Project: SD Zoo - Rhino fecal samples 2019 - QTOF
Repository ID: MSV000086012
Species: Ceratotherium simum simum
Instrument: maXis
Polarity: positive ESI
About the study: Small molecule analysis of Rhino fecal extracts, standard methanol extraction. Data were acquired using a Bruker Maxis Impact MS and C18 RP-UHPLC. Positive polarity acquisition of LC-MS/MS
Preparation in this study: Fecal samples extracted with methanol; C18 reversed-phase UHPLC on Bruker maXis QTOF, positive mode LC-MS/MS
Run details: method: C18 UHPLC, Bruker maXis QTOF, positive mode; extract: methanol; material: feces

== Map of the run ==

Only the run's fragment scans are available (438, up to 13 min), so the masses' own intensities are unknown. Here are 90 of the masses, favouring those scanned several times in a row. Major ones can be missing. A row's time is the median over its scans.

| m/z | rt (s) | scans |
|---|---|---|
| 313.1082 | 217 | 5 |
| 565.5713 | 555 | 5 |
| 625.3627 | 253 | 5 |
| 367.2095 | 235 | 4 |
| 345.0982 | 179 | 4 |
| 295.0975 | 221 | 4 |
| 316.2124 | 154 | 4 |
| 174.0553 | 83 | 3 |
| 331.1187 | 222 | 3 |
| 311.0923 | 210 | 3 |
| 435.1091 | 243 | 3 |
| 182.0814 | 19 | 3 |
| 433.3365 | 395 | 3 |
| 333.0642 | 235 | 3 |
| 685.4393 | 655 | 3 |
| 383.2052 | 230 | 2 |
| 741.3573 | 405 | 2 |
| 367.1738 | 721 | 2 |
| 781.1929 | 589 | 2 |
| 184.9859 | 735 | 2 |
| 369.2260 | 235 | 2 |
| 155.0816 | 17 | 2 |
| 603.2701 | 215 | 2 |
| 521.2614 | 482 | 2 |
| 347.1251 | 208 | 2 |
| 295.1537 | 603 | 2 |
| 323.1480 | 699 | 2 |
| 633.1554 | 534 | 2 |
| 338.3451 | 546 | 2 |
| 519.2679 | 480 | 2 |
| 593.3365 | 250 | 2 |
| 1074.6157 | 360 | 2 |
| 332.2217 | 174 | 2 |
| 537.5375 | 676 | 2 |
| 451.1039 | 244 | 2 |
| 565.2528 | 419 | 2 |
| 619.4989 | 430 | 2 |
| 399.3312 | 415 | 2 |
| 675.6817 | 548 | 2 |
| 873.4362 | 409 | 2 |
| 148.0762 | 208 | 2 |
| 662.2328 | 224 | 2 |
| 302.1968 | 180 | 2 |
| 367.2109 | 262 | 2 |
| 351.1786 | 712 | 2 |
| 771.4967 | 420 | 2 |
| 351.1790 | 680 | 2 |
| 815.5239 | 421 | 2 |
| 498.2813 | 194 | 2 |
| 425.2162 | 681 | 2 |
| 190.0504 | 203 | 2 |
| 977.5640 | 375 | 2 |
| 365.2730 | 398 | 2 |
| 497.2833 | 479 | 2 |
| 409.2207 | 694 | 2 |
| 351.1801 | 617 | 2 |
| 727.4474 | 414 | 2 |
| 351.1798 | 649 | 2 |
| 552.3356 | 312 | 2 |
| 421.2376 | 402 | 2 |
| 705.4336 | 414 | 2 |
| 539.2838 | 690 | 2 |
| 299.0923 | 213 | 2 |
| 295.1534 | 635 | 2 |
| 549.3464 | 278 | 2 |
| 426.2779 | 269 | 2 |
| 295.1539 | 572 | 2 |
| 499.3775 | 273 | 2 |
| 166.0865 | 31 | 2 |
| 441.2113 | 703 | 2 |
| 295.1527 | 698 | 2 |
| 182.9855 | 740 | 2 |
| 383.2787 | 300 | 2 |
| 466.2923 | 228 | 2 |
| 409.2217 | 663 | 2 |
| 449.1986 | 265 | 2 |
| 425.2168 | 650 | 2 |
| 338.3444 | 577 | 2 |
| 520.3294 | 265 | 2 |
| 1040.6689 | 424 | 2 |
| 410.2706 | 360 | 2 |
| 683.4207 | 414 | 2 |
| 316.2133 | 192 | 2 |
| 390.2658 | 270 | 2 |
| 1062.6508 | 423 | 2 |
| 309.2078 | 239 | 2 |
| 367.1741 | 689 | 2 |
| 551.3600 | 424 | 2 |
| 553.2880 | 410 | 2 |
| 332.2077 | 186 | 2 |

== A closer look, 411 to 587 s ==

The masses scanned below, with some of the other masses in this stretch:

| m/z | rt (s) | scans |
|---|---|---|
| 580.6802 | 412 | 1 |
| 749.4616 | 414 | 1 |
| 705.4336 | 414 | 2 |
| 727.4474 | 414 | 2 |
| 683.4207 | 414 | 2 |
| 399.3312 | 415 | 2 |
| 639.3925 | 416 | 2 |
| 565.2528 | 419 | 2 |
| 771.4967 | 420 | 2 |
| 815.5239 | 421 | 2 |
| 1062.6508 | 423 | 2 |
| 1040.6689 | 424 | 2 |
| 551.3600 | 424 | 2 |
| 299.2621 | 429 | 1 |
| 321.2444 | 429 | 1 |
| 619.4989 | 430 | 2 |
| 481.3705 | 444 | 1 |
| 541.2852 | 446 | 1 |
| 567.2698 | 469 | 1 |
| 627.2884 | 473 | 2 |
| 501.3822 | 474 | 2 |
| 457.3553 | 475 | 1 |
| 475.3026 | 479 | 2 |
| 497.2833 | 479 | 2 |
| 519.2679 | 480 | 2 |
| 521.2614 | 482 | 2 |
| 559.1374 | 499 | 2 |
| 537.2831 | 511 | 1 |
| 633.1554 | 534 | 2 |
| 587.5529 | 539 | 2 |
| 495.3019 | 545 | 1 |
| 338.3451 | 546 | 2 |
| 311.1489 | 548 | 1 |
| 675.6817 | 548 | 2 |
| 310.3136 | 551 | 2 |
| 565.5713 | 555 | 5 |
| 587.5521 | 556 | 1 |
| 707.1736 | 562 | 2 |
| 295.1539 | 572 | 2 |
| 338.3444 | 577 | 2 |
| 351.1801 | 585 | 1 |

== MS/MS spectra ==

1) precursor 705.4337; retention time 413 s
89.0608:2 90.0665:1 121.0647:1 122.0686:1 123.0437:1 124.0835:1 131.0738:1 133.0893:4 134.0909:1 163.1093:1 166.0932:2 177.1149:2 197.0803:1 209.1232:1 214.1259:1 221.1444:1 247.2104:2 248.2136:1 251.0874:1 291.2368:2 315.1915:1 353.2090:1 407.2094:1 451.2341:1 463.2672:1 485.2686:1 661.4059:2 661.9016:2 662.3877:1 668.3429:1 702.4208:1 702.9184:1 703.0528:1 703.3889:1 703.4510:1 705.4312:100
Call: Best ion formula, uncertain: C32H65O16+. This scan alone may not settle the call.

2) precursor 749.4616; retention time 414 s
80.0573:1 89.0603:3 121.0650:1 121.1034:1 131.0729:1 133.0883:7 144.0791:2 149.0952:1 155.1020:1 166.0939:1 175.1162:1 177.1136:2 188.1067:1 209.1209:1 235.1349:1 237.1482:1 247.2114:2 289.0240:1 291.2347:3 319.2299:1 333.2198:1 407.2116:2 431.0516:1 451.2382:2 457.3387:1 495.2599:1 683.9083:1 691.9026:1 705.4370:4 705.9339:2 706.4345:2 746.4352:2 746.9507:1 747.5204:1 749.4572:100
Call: Best ion formula, uncertain: C34H69O17+. This scan alone may not settle the call.
Peak assignments: m/z 89.0603 C4H9O2+; m/z 121.0650 C8H9O+; m/z 121.1034 C9H13+; m/z 133.0883 C6H13O3+; m/z 149.0952 C10H13O+; m/z 177.1136 C8H17O4+; m/z 235.1349 C14H19O3+; m/z 237.1482 C14H21O3+; m/z 291.2347 C19H31O2+; m/z 319.2299 C20H31O3+; m/z 333.2198 C24H29O+; m/z 407.2116 C22H31O7+; m/z 705.4370 C32H65O16+; m/z 749.4572 precursor

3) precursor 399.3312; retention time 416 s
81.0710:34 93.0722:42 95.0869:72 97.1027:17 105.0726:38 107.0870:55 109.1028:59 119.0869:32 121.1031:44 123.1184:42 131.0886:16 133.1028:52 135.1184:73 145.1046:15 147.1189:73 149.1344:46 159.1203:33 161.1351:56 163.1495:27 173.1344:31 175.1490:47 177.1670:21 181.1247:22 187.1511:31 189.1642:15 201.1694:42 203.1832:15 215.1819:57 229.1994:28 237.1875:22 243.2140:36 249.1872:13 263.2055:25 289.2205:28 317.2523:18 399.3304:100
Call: Likely formula C27H46O4 ([M+H-2H2O]+, ion C27H43O2+). Class: Steroids and steroid derivatives.
Peak assignments: m/z 81.0710 C6H9+; m/z 93.0722 C7H9+; m/z 95.0869 C7H11+; m/z 97.1027 C7H13+; m/z 107.0870 C8H11+; m/z 109.1028 C8H13+; m/z 119.0869 C9H11+; m/z 121.1031 C9H13+; m/z 123.1184 C9H15+; m/z 133.1028 C10H13+; m/z 135.1184 C10H15+; m/z 147.1189 C11H15+; m/z 149.1344 C11H17+; m/z 161.1351 C12H17+; m/z 163.1495 C12H19+; m/z 173.1344 C13H17+; m/z 175.1490 C13H19+; m/z 181.1247 C11H17O2+; m/z 187.1511 C14H19+; m/z 189.1642 C14H21+; m/z 215.1819 C16H23+; m/z 237.1875 C15H25O2+; m/z 243.2140 C18H27+; m/z 249.1872 C16H25O2+; m/z 289.2205 C19H29O2+; m/z 317.2523 C21H33O2+; m/z 399.3304 precursor
Structure candidates, most likely first: 3beta,7beta-Dihydroxy-5beta-cholestan-26-oic acid, CC(CCCC(C)C1CCC2C3C(O)CC4CC(O)CCC4(C)C3CCC12C)C(=O)O as [M+H-2H2O]+: 0.21; 3-hydroxy-5-cholestenoic acid, CC(CCCC(C)C1CCC2C3CC=C4CC(O)CCC4(C)C3CCC12C)C(=O)O as [M+H-H2O]+: 0.20; not listed: 0.59

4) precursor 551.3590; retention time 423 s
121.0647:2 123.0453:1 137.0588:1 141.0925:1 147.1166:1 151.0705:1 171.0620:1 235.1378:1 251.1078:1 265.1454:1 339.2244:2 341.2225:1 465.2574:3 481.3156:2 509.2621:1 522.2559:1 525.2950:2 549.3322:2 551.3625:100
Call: Likely formula C29H52O8 ([M+Na]+, ion C29H52NaO8+). Class: Benzene and substituted derivatives. This scan alone may not settle the call.
Peak assignments: m/z 123.0453 C7H7O2+; m/z 141.0925 C8H13O2+; m/z 171.0620 C6H12NaO4+; m/z 341.2225 C15H33O8+; m/z 551.3625 precursor
Structure candidates for C29H52O8 [M+Na]+, most likely first: CCCCCCC(C)(C)c1ccc(OCCOCCOCCOCCOCCOCCOCCO)cc1: 0.36; CCC(C)(C)CC(C)(C)c1ccc(OCCOCCOCCOCCOCCOCCOCCO)cc1 (in silico): 0.03; not listed: 0.61

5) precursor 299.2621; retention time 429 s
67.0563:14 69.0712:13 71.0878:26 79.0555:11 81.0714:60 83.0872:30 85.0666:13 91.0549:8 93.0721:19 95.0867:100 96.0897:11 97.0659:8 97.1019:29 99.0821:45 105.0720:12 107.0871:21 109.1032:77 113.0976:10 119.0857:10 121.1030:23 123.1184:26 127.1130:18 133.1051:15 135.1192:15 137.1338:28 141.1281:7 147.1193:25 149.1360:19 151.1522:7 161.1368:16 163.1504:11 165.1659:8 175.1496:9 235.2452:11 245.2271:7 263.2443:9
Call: Likely formula C18H34O3 ([M+H]+, ion C18H35O3+).
Peak assignments: m/z 67.0563 C5H7+; m/z 69.0712 C5H9+; m/z 79.0555 C6H7+; m/z 81.0714 C6H9+; m/z 83.0872 C6H11+; m/z 85.0666 C5H9O+; m/z 91.0549 C7H7+; m/z 93.0721 C7H9+; m/z 95.0867 C7H11+; m/z 97.0659 C6H9O+; m/z 97.1019 C7H13+; m/z 99.0821 C6H11O+; m/z 105.0720 C8H9+; m/z 107.0871 C8H11+; m/z 109.1032 C8H13+; m/z 113.0976 C7H13O+; m/z 119.0857 C9H11+; m/z 121.1030 C9H13+; m/z 123.1184 C9H15+; m/z 127.1130 C8H15O+; m/z 135.1192 C10H15+; m/z 137.1338 C10H17+; m/z 141.1281 C9H17O+; m/z 147.1193 C11H15+; m/z 163.1504 C12H19+; m/z 165.1659 C12H21+; m/z 235.2452 C17H31+; m/z 245.2271 C18H29+

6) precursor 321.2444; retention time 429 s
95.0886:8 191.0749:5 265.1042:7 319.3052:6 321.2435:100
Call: Appears at about the same time as scan 5, and the two masses fit one molecule, C18H34O3, as [M+H]+ there and [M+Na]+ here. Going by this scan only: Best ion formula, uncertain: C20H33O3+. This scan alone may not settle the call.

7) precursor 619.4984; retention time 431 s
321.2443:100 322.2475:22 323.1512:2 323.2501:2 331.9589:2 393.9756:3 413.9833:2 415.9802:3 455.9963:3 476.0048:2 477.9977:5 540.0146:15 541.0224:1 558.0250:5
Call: Appears at about the same time as scan 5, and the two masses fit one molecule, C18H34O3, as [M+H]+ there and [2M+Na]+ here. That would make the ion C36H68NaO6+.

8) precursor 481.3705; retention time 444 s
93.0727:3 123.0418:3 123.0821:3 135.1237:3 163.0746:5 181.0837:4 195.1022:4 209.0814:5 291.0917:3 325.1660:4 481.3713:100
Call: Best ion formula, uncertain: C30H50NaO3+. Another ion of the same compound would help confirm this.
Peak assignments: m/z 123.0418 C5H8NaO2+; m/z 123.0821 C8H11O+; m/z 181.0837 C8H14NaO3+; m/z 481.3713 precursor

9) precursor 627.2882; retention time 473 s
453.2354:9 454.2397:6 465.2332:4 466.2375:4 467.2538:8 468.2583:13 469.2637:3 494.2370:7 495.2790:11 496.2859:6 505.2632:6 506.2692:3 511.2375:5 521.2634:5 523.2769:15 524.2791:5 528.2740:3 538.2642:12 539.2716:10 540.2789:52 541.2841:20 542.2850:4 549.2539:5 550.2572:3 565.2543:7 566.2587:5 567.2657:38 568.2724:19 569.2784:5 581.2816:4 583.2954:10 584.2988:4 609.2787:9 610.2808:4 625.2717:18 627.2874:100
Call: Best ion formula, uncertain: C35H39N4O7+. This scan alone may not settle the call.
Peak assignments: m/z 468.2583 C31H34NO3+; m/z 494.2370 C32H32NO4+; m/z 496.2859 C33H38NO3+; m/z 511.2375 C30H31N4O4+; m/z 528.2740 C33H38NO5+; m/z 538.2642 C34H36NO5+; m/z 549.2539 C33H33N4O4+; m/z 567.2657 C33H35N4O5+; m/z 581.2816 C34H37N4O5+; m/z 583.2954 C34H39N4O5+; m/z 609.2787 C35H37N4O6+; m/z 627.2874 precursor
Structure candidates for C35H38N4O7 [M+H]+, most likely first: CCC1c2cc3[nH]c4c(c3C)C(=O)C(O)(C(=O)OC)c4c3nc(cc4[nH]c(cc(n2)C1C)c(C(C)=O)c4C)C(C)C3CCC(=O)O: 0.25; not listed: 0.75

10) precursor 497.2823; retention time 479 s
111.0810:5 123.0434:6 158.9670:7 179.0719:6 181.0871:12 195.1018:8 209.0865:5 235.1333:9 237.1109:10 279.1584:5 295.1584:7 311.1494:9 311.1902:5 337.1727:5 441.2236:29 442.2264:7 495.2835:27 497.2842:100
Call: Tentatively Cc1c(C)c(S(=O)(=O)NC(N)=NCCCC(N)C(=O)OC(C)(C)C)c(C)c2c1OC(C)(C)CC2 (C24H40N4O5S, [M+H]+). This scan alone may not settle the call.
Peak assignments: m/z 111.0810 C7H11O+; m/z 179.0719 C10H11O3+; m/z 181.0871 C10H13O3+; m/z 195.1018 C11H15O3+; m/z 235.1333 C14H19O3+; m/z 237.1109 C13H17O4+; m/z 279.1584 C16H23O4+; m/z 441.2236 C20H33N4O5S+; m/z 497.2842 precursor
Structure candidates for C24H40N4O5S [M+H]+, most likely first: Cc1c(C)c(S(=O)(=O)NC(N)=NCCCC(N)C(=O)OC(C)(C)C)c(C)c2c1OC(C)(C)CC2: 0.52; not listed: 0.48

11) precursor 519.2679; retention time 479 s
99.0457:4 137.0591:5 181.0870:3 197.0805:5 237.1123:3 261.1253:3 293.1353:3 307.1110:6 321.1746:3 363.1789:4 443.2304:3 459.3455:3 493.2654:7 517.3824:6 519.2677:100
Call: Appears at about the same time as scan 10, and together they fit one molecule, C24H40N4O5S, as [M+H]+ there and [M+Na]+ here. The ion is then C24H40N4NaO5S+.
Peak assignments: m/z 99.0457 C5H7O2+; m/z 181.0870 C10H13O3+; m/z 519.2677 precursor

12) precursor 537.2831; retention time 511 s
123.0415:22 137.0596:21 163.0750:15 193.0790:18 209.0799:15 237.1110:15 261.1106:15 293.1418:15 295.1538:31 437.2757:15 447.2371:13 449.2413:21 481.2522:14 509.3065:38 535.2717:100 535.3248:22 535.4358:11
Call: Best ion formula, uncertain: C33H37N4O3+. This scan alone may not settle the call.
Peak assignments: m/z 137.0596 C8H9O2+; m/z 163.0750 C10H11O2+; m/z 193.0790 C13H9N2+; m/z 293.1418 C17H17N4O+; m/z 295.1538 C17H19N4O+; m/z 437.2757 C29H33N4+; m/z 481.2522 C31H33N2O3+

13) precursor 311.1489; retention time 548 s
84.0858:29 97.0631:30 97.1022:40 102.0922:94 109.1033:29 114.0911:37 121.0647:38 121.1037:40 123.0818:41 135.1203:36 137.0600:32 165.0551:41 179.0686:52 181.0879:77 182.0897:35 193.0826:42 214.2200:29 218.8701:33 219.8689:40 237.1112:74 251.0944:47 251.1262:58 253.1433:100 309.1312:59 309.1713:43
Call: Best ion formula, uncertain: C14H24NaO6+. This scan alone may not settle the call.
Peak assignments: m/z 97.0631 C4H10NaO+; m/z 97.1022 C7H13+; m/z 109.1033 C8H13+; m/z 123.0818 C8H11O+; m/z 137.0600 C8H9O2+; m/z 165.0551 C9H9O3+; m/z 179.0686 C8H12NaO3+; m/z 181.0879 C10H13O3+; m/z 193.0826 C9H14NaO3+; m/z 251.1262 C12H20NaO4+

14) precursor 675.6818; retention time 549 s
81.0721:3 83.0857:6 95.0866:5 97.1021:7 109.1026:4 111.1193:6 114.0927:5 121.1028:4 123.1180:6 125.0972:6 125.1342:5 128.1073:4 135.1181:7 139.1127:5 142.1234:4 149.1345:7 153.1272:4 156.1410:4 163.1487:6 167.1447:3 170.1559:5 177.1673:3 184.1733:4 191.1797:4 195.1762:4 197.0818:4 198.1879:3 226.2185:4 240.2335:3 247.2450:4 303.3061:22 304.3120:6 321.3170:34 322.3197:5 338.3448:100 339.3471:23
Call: Composition C44H87N2O2+; not identified further.
Peak assignments: m/z 83.0857 C6H11+; m/z 95.0866 C7H11+; m/z 97.1021 C7H13+; m/z 114.0927 C6H12NO+; m/z 121.1028 C9H13+; m/z 123.1180 C9H15+; m/z 125.0972 C8H13O+; m/z 125.1342 C9H17+; m/z 128.1073 C7H14NO+; m/z 135.1181 C10H15+; m/z 139.1127 C9H15O+; m/z 149.1345 C11H17+; m/z 153.1272 C10H17O+; m/z 163.1487 C12H19+; m/z 170.1559 C10H20NO+; m/z 191.1797 C14H23+; m/z 226.2185 C14H28NO+; m/z 303.3061 C22H39+; m/z 321.3170 C22H41O+; m/z 338.3448 C22H44NO+

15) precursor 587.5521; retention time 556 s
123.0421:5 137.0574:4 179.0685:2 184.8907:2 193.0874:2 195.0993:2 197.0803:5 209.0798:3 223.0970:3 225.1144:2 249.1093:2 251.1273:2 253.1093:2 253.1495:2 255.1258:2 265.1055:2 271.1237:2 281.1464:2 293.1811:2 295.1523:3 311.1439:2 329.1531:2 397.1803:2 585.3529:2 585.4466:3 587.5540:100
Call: Best ion formula, uncertain: C36H72N2NaO2+. Another ion of the same compound would help confirm this.

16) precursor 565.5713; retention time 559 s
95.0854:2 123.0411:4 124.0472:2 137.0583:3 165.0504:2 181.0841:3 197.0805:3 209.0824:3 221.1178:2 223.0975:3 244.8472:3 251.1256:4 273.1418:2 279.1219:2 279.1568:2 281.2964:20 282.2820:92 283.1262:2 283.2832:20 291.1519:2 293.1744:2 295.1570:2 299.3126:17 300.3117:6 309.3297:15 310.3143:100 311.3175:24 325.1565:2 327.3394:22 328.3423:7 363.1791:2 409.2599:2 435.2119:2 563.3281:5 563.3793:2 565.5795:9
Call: [M+H]+ of C36H72N2O2; probably N-[2-(hexadecanoylamino)ethyl]octadecanamide, CCCCCCCCCCCCCCCCCC(=O)NCCNC(=O)CCCCCCCCCCCCCCC or a near isomer.
Peak assignments: m/z 281.2964 C18H37N2+; m/z 282.2820 C18H36NO+; m/z 309.3297 C20H41N2+; m/z 310.3143 C20H40NO+; m/z 327.3394 C20H43N2O+

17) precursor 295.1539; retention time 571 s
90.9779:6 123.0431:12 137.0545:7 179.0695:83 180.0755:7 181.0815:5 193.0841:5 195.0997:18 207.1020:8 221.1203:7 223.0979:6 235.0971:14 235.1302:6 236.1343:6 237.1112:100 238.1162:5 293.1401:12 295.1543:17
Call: Best ion formula, uncertain: C14H24NaO5+.
Peak assignments: m/z 90.9779 C3NaO2+; m/z 179.0695 C8H12NaO3+; m/z 193.0841 C9H14NaO3+; m/z 195.0997 C9H16NaO3+; m/z 221.1203 C13H17O3+; m/z 235.0971 C11H16NaO4+; m/z 235.1302 C12H20NaO3+; m/z 295.1543 precursor
Structure candidates for C14H24O5 [M+Na]+, most likely first: 1,2-bis[(4S)-2,2-dimethyl-1,3-dioxolan-4-yl]but-3-en-2-ol, C=CC(O)(CC1COC(C)(C)O1)C1COC(C)(C)O1: 0.16; not listed: 0.84

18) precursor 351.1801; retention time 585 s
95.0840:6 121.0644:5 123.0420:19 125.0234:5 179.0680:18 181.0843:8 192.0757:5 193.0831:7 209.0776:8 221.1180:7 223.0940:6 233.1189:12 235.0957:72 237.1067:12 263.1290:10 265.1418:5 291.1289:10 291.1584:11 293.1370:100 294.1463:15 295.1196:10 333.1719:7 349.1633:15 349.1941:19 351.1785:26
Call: Likely formula C17H28O6 ([M+Na]+, ion C17H28NaO6+).
Peak assignments: m/z 123.0420 C5H8NaO2+; m/z 125.0234 C6H5O3+; m/z 179.0680 C8H12NaO3+; m/z 181.0843 C8H14NaO3+; m/z 193.0831 C9H14NaO3+; m/z 209.0776 C9H14NaO4+; m/z 223.0940 C10H16NaO4+; m/z 233.1189 C14H17O3+; m/z 235.0957 C11H16NaO4+; m/z 291.1584 C15H24NaO4+; m/z 295.1196 C13H20NaO6+; m/z 333.1719 C17H26NaO5+; m/z 351.1785 precursor

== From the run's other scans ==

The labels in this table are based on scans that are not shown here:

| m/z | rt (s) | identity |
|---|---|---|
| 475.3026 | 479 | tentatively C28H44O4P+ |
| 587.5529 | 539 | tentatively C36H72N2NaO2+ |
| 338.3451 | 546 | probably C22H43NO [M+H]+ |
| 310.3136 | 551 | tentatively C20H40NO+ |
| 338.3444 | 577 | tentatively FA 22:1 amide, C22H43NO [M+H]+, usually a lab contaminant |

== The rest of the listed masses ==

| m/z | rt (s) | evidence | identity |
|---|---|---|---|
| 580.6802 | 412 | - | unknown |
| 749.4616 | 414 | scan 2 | tentatively C34H69O17+ |
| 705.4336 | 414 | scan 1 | tentatively C32H65O16+ |
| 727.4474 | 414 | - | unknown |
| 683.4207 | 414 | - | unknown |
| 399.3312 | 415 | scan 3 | probably C27H46O4 [M+H-2H2O]+ |
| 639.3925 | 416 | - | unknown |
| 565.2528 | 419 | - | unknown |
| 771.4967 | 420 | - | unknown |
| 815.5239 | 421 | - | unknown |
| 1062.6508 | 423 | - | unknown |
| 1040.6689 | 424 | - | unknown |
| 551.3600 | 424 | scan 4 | probably C29H52O8 [M+Na]+ |
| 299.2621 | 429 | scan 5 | probably C18H34O3 [M+H]+ |
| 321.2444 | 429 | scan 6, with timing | tentatively C20H33O3+, though it may just be [M+Na]+ of the molecule that gives 299.2621 (C18H34O3) |
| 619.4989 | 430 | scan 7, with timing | probably [2M+Na]+ of the molecule that gives 299.2621 (C18H34O3) |
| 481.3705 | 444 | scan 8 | tentatively C30H50NaO3+ |
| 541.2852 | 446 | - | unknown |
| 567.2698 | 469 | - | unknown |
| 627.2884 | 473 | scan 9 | tentatively C35H39N4O7+ |
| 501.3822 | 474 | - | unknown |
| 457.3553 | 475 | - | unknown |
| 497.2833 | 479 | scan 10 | tentatively Cc1c(C)c(S(=O)(=O)NC(N)=NCCCC(N)C(=O)OC(C)(C)C)c(C)c2c1OC(C)(C)CC2, C24H40N4O5S [M+H]+ |
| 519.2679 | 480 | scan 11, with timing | probably [M+Na]+ of the molecule that gives 497.2833 (C24H40N4O5S) |
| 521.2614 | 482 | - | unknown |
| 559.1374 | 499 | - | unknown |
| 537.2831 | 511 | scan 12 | tentatively C33H37N4O3+ |
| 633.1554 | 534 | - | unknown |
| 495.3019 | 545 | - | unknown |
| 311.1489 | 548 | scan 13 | tentatively C14H24NaO6+ |
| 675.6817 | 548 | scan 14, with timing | probably [2M+H]+ of the molecule that gives 338.3451 (C22H43NO) |
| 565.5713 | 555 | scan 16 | likely N-[2-(hexadecanoylamino)ethyl]octadecanamide or an isomer, C36H72N2O2 [M+H]+, usually a lab contaminant |
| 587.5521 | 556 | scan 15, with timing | probably [M+Na]+ of the molecule that gives 565.5713 (likely N-[2-(hexadecanoylamino)ethyl]octadecanamide or an isomer), usually a lab contaminant |
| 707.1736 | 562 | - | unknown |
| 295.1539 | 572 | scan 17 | tentatively C14H24NaO5+ |
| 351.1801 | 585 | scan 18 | probably C17H28O6 [M+Na]+ |

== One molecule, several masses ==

- At 429 s, 2 masses probably come from one molecule, C18H34O3: 299.2621 [M+H]+ and 619.4989 [2M+Na]+.
- At 479 s, 2 masses probably come from one molecule, tentatively Cc1c(C)c(S(=O)(=O)NC(N)=NCCCC(N)C(=O)OC(C)(C)C)c(C)c2c1OC(C)(C)CC2 (C24H40N4O5S): 497.2833 [M+H]+ and 519.2679 [M+Na]+.
- At 546 s, 2 masses probably come from one molecule, C22H43NO: 338.3451 [M+H]+ and 675.6817 [2M+H]+.
- At 555 s, 2 masses probably come from one molecule, likely N-[2-(hexadecanoylamino)ethyl]octadecanamide or an isomer (C36H72N2O2), usually a lab contaminant: 565.5713 [M+H]+ and 587.5521 [M+Na]+.